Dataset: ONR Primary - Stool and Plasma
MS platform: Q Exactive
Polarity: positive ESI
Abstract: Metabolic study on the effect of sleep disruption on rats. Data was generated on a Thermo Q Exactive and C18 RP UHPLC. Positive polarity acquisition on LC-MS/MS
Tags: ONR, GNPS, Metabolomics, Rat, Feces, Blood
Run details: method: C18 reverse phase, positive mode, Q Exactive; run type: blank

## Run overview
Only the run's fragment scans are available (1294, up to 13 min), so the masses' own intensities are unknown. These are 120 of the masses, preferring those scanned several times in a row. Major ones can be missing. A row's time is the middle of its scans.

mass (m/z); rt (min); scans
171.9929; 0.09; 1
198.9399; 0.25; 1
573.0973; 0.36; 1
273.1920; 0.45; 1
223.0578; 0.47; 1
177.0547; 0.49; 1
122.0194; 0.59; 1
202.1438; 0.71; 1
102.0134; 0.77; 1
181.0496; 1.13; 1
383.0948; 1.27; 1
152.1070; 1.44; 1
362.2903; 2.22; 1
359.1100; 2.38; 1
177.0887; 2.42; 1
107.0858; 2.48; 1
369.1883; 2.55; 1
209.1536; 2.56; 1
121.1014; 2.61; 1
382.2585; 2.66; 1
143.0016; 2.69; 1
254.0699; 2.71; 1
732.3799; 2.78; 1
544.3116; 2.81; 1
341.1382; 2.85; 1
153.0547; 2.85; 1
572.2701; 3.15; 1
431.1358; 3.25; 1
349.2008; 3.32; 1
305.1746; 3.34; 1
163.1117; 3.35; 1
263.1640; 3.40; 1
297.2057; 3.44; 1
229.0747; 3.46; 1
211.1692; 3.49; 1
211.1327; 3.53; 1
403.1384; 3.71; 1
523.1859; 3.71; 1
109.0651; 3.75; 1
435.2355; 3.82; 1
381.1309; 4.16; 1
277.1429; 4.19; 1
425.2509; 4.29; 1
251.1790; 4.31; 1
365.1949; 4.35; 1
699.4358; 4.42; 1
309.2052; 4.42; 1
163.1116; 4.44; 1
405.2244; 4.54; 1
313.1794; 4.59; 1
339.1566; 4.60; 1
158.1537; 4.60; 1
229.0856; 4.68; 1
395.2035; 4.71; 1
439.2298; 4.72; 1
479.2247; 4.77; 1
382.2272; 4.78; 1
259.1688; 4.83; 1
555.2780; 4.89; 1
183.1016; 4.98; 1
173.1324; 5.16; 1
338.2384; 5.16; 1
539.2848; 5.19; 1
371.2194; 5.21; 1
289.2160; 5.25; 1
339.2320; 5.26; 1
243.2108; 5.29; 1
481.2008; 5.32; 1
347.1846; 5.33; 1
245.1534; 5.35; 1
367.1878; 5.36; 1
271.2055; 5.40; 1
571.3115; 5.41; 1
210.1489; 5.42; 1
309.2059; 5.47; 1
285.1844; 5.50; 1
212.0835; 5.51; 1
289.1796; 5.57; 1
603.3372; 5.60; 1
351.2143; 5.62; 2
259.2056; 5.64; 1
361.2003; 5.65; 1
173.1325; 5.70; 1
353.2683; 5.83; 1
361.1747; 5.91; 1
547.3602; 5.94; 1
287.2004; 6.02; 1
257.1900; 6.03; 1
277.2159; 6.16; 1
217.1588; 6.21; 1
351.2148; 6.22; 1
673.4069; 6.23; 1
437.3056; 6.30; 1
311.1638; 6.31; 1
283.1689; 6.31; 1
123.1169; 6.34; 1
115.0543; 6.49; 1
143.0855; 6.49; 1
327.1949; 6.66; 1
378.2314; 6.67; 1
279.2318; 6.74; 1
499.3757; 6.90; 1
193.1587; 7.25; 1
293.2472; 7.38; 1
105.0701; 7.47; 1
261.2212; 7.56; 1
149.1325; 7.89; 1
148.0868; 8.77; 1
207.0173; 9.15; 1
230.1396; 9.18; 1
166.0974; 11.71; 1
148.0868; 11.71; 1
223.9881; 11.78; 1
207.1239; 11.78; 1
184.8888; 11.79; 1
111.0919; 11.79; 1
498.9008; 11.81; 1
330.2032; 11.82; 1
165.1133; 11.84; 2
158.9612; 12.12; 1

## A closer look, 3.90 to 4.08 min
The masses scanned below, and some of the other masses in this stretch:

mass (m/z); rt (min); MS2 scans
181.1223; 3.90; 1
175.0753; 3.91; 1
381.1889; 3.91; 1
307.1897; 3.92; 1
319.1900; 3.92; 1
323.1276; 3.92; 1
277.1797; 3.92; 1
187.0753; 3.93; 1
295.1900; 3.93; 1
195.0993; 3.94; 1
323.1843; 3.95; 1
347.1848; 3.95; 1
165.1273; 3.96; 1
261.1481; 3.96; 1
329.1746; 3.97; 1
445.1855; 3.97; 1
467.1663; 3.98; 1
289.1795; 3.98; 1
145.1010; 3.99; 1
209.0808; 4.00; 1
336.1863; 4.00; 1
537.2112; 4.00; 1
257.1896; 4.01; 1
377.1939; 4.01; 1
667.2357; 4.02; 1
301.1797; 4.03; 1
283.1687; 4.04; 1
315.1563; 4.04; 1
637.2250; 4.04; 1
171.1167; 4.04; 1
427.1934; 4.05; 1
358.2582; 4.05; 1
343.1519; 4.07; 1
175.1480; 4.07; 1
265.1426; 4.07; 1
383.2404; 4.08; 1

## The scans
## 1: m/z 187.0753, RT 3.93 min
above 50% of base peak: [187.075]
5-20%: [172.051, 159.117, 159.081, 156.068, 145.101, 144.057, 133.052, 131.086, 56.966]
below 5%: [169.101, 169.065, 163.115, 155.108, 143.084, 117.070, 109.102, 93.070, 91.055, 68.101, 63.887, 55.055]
Tentative composition C12H11O2+.

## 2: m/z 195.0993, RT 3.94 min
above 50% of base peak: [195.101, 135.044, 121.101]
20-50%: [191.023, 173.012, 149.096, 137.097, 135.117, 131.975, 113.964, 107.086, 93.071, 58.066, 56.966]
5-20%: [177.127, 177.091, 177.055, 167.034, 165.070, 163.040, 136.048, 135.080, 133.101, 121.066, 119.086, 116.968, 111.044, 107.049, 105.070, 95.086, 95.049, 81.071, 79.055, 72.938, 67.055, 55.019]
Tentative composition C9H16NaO3+. The call may need more than this one scan.

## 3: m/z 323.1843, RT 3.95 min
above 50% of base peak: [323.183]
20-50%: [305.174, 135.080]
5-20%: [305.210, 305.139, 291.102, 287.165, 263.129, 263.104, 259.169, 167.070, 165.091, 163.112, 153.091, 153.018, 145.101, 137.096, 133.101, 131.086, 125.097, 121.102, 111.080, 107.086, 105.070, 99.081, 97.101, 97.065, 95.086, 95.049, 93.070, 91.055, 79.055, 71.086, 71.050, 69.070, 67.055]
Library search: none. No confident formula. Losses from the precursor: H2O to 305.174, CH2O2 + H2O to 259.169. Small ions: 163.112 C11H15O+, 153.018 C7H5O4+, 145.101 C11H13+, 137.096 C9H13O+, 135.080 C9H11O+, 133.101 C10H13+, 131.086 C10H11+, 125.097 C8H13O+, 121.102 C9H13+, 111.080 C7H11O+, 107.086 C8H11+, 105.070 C8H9+, 99.081 C6H11O+, 97.101 C7H13+, 97.065 C6H9O+, 95.086 C7H11+, 95.049 C6H7O+, 93.070 C7H9+, 91.055 C7H7+, 79.055 C6H7+, 71.050 C4H7O+, 69.070 C5H9+.

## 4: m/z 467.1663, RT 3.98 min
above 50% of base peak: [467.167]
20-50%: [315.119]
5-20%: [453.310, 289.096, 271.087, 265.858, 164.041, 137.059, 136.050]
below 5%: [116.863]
The ion is C24H28NaO8+. Another ion of the same compound would help confirm this.

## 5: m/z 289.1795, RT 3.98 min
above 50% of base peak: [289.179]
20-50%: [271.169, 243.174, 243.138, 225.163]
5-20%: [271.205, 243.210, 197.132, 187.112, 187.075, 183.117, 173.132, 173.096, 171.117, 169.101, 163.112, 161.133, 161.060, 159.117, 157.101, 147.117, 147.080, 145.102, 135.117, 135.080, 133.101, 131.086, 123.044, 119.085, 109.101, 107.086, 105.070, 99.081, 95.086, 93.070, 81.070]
The ion is C18H25O3+. (p = 0.99).
Peak assignments:
m/z 289.179 precursor
m/z 271.169 C18H23O2+ loss of H2O
m/z 243.174 C17H23O+ loss of CH2O2
m/z 243.138 C16H19O2+ loss of C2H6O
m/z 225.163 C17H21+ loss of CH2O2 + H2O
m/z 197.132 C15H17+ loss of C3H8O3
m/z 187.112 C13H15O+
m/z 187.075 C12H11O2+
m/z 183.117 C14H15+
m/z 173.132 C13H17+
m/z 173.096 C12H13O+
m/z 171.117 C13H15+
m/z 169.101 C13H13+
m/z 163.112 C11H15O+
m/z 161.133 C12H17+
m/z 161.060 C10H9O2+
m/z 159.117 C12H15+
m/z 157.101 C12H13+
m/z 147.117 C11H15+
m/z 147.080 C10H11O+
m/z 145.102 C11H13+
m/z 135.117 C10H15+
m/z 135.080 C9H11O+
m/z 133.101 C10H13+
m/z 131.086 C10H11+
m/z 123.044 C7H7O2+
m/z 119.085 C9H11+
m/z 109.101 C8H13+
m/z 107.086 C8H11+
m/z 105.070 C8H9+
m/z 99.081 C6H11O+
m/z 95.086 C7H11+
m/z 93.070 C7H9+
m/z 81.070 C6H9+

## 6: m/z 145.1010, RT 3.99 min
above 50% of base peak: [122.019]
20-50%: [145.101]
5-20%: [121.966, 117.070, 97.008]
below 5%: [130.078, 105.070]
The ion is C11H13+. Possibly formed in the source. Much of the strong signal is not assigned to this ion.

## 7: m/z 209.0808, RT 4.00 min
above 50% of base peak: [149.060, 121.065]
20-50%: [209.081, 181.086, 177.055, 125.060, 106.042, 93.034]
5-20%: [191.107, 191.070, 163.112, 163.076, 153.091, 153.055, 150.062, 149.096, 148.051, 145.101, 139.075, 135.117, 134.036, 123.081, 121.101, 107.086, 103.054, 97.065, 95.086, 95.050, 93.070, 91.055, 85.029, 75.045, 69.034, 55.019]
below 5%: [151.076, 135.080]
The ion is C11H13O4+. (p = 1.00).
Peak assignments:
m/z 209.081 precursor
m/z 191.070 C11H11O3+ loss of H2O
m/z 181.086 C10H13O3+ loss of CO
m/z 177.055 C10H9O3+ loss of CH4O
m/z 163.076 C10H11O2+ loss of CH2O2
m/z 153.091 C9H13O2+ loss of C2O2
m/z 153.055 C8H9O3+ loss of C3H4O
m/z 151.076 C9H11O2+ loss of C2H2O2
m/z 149.060 C9H9O2+ loss of C2H4O2
m/z 139.075 C8H11O2+ loss of C3H2O2
m/z 135.080 C9H11O+ loss of C2H2O3
m/z 125.060 C7H9O2+ loss of C4H4O2
m/z 123.081 C8H11O+ loss of C3H2O3
m/z 121.101 C9H13+ loss of C2O4
m/z 121.065 C8H9O+ loss of C3H4O3
m/z 107.086 C8H11+
m/z 106.042 C7H6O+•
m/z 103.054 C8H7+
m/z 97.065 C6H9O+
m/z 95.086 C7H11+
m/z 95.050 C6H7O+
m/z 93.070 C7H9+
m/z 93.034 C6H5O+
m/z 91.055 C7H7+
m/z 85.029 C4H5O2+
m/z 75.045 C3H7O2+
m/z 69.034 C4H5O+
m/z 55.019 C3H3O+

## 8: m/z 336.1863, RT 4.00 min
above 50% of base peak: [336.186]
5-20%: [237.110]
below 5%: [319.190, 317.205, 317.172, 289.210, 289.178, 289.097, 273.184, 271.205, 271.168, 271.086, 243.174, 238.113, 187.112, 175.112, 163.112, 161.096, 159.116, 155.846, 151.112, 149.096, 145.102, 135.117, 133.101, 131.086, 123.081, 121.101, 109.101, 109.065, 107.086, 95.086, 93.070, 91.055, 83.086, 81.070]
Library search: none. No confident formula. Small ions: 145.102 C11H13+, 135.117 C10H15+, 133.101 C10H13+, 131.086 C10H11+, 123.081 C8H11O+, 121.101 C9H13+, 109.101 C8H13+, 109.065 C7H9O+, 107.086 C8H11+, 95.086 C7H11+, 93.070 C7H9+, 83.086 C6H11+, 81.070 C6H9+.

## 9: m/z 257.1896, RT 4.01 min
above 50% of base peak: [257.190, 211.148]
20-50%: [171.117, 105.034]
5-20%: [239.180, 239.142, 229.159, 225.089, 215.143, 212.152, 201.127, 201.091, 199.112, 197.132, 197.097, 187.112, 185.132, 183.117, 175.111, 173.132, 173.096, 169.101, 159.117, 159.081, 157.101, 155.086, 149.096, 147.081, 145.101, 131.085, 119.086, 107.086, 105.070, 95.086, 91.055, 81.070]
The ion is C18H25O+. (p = 0.99).
Peak assignments:
m/z 257.190 precursor
m/z 239.180 C18H23+ loss of H2O
m/z 229.159 C16H21O+ loss of C2H4
m/z 215.143 C15H19O+ loss of C3H6
m/z 211.148 C16H19+ loss of C2H6O
m/z 199.112 C14H15O+ loss of C4H10
m/z 197.132 C15H17+ loss of C3H8O
m/z 187.112 C13H15O+ loss of C5H10
m/z 185.132 C14H17+ loss of C4H8O
m/z 183.117 C14H15+ loss of C4H10O
m/z 175.111 C12H15O+ loss of C6H10
m/z 173.132 C13H17+ loss of C5H8O
m/z 173.096 C12H13O+ loss of C6H12
m/z 171.117 C13H15+ loss of C5H10O
m/z 169.101 C13H13+ loss of C5H12O
m/z 159.117 C12H15+ loss of C6H10O
m/z 159.081 C11H11O+ loss of C7H14
m/z 157.101 C12H13+
m/z 155.086 C12H11+
m/z 149.096 C10H13O+
m/z 147.081 C10H11O+
m/z 145.101 C11H13+
m/z 131.085 C10H11+
m/z 119.086 C9H11+
m/z 107.086 C8H11+
m/z 105.070 C8H9+
m/z 105.034 C7H5O+
m/z 95.086 C7H11+
m/z 91.055 C7H7+
m/z 81.070 C6H9+

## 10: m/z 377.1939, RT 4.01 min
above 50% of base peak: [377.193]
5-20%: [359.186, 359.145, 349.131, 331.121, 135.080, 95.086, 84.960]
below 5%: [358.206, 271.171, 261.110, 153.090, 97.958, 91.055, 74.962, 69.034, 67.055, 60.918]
Tentative composition C19H30NaO6+. This scan alone may not settle the call.

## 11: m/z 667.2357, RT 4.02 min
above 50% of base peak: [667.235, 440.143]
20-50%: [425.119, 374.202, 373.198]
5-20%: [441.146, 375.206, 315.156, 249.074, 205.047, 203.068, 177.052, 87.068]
The ion is C33H40NaO13+.

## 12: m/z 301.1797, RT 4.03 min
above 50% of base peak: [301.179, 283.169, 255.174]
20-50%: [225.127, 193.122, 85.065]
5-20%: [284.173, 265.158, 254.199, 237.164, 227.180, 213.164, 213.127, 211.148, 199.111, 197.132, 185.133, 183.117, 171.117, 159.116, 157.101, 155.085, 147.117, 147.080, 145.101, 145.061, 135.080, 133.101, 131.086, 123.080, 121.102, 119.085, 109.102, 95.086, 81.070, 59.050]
The ion is C19H25O3+. Another ion of the same compound would help confirm this. (p = 0.97).
Peak assignments:
m/z 301.179 precursor
m/z 283.169 C19H23O2+ loss of H2O
m/z 265.158 C19H21O+ loss of 2 H2O
m/z 255.174 C18H23O+ loss of CH2O2
m/z 237.164 C18H21+ loss of CH2O2 + H2O
m/z 227.180 C17H23+ loss of C2H2O3
m/z 225.127 C16H17O+ loss of C3H8O2
m/z 213.164 C16H21+ loss of C3H4O3
m/z 213.127 C15H17O+ loss of C4H8O2
m/z 211.148 C16H19+ loss of C3H6O3
m/z 199.111 C14H15O+
m/z 197.132 C15H17+
m/z 193.122 C12H17O2+
m/z 185.133 C14H17+
m/z 183.117 C14H15+
m/z 171.117 C13H15+
m/z 157.101 C12H13+
m/z 155.085 C12H11+
m/z 147.117 C11H15+
m/z 147.080 C10H11O+
m/z 145.101 C11H13+
m/z 135.080 C9H11O+
m/z 133.101 C10H13+
m/z 131.086 C10H11+
m/z 123.080 C8H11O+
m/z 121.102 C9H13+
m/z 119.085 C9H11+
m/z 109.102 C8H13+
m/z 95.086 C7H11+
m/z 85.065 C5H9O+
m/z 81.070 C6H9+
m/z 59.050 C3H7O+

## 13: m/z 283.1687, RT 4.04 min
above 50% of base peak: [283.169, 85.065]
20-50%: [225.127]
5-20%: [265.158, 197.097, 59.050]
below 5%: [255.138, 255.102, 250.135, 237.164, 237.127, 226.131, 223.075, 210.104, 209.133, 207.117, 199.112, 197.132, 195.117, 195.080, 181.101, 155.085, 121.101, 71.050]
The ion is C19H23O2+. (p = 1.00).
Peak assignments:
m/z 283.169 precursor
m/z 265.158 C19H21O+ loss of H2O
m/z 255.138 C17H19O2+ loss of C2H4
m/z 237.164 C18H21+ loss of CH2O2
m/z 237.127 C17H17O+ loss of C2H6O
m/z 225.127 C16H17O+ loss of C3H6O
m/z 209.133 C16H17+ loss of C3H6O2
m/z 207.117 C16H15+ loss of C3H8O2
m/z 199.112 C14H15O+ loss of C5H8O
m/z 197.132 C15H17+ loss of C4H6O2
m/z 197.097 C14H13O+ loss of C5H10O
m/z 195.117 C15H15+ loss of C4H8O2
m/z 195.080 C14H11O+ loss of C5H12O
m/z 181.101 C14H13+
m/z 155.085 C12H11+
m/z 121.101 C9H13+
m/z 85.065 C5H9O+
m/z 71.050 C4H7O+
m/z 59.050 C3H7O+

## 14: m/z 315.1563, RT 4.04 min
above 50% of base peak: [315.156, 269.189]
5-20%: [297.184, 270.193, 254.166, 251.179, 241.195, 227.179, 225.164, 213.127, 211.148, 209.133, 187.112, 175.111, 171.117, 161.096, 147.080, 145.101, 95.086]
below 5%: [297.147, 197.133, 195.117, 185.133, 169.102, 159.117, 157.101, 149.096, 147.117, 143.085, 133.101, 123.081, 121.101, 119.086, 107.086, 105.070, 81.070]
Likely formula C17H24O4 ([M+Na]+, ion C17H24NaO4+).

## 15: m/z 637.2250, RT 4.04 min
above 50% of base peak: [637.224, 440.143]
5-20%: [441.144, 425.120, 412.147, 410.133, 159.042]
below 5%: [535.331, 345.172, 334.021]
The ion is C32H38NaO12+.

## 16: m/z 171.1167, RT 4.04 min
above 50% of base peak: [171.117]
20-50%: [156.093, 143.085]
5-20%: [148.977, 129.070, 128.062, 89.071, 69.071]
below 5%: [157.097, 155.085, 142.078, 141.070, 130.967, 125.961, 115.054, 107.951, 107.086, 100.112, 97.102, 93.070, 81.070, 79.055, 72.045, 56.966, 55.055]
The ion is C13H15+. (p = 0.95).
Peak assignments:
m/z 171.117 precursor
m/z 156.093 C12H12+•
m/z 143.085 C11H11+ loss of C2H4
m/z 142.078 C11H10+•
m/z 141.070 C11H9+ loss of C2H6
m/z 129.070 C10H9+ loss of C3H6
m/z 128.062 C10H8+•
m/z 115.054 C9H7+ loss of C4H8
m/z 107.086 C8H11+ loss of C5H4
m/z 93.070 C7H9+ loss of C6H6
m/z 81.070 C6H9+ loss of C7H6
m/z 79.055 C6H7+ loss of C7H8
m/z 69.071 C5H9+
m/z 55.055 C4H7+

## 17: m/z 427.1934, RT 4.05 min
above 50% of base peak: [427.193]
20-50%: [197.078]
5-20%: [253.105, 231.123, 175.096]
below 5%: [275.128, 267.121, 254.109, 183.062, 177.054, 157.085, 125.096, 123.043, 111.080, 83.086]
Tentative composition C19H32NaO9+.
Peak assignments:
m/z 427.193 precursor
m/z 275.128 C16H19O4+
m/z 267.121 C12H20NaO5+
m/z 253.105 C11H18NaO5+
m/z 231.123 C11H19O5+
m/z 197.078 C8H14NaO4+
m/z 183.062 C7H12NaO4+
m/z 175.096 C8H15O4+
m/z 157.085 C8H13O3+
m/z 125.096 C8H13O+
m/z 123.043 C7H7O2+
m/z 111.080 C7H11O+
m/z 83.086 C6H11+

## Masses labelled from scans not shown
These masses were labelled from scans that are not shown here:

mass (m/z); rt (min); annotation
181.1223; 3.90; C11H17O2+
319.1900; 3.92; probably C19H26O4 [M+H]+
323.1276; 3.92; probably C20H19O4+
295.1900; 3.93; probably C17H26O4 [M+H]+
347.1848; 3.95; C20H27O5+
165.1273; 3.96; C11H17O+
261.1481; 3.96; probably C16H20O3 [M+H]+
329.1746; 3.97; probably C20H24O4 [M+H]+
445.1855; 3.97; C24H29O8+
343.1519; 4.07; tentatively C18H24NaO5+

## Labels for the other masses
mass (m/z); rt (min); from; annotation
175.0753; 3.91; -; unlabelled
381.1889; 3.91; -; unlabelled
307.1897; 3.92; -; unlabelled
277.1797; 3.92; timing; probably [M+H-H2O]+ of the molecule that gives 295.1900 (C17H26O4)
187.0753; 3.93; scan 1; tentatively C12H11O2+
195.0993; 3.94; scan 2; tentatively C9H16NaO3+
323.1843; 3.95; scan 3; unlabelled
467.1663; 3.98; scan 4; probably C24H28NaO8+
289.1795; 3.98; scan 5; C18H25O3+
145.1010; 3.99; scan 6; probably C11H13+ (the spectrum may be mixed)
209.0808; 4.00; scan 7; C11H13O4+
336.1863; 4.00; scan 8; unlabelled
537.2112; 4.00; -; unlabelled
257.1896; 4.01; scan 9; C18H25O+
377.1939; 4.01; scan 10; tentatively C19H30NaO6+
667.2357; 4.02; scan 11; probably C33H40NaO13+
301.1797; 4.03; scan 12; probably C19H25O3+
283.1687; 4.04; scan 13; C19H23O2+
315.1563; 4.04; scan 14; probably C17H24O4 [M+Na]+
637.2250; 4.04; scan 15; probably C32H38NaO12+
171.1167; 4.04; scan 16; C13H15+
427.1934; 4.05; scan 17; tentatively C19H32NaO9+
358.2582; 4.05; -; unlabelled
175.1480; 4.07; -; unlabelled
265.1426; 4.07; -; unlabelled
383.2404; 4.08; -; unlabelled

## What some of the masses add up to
- At 3.93 min, 2 masses probably come from one molecule, C17H26O4: 295.1900 [M+H]+ and 277.1797 [M+H-H2O]+.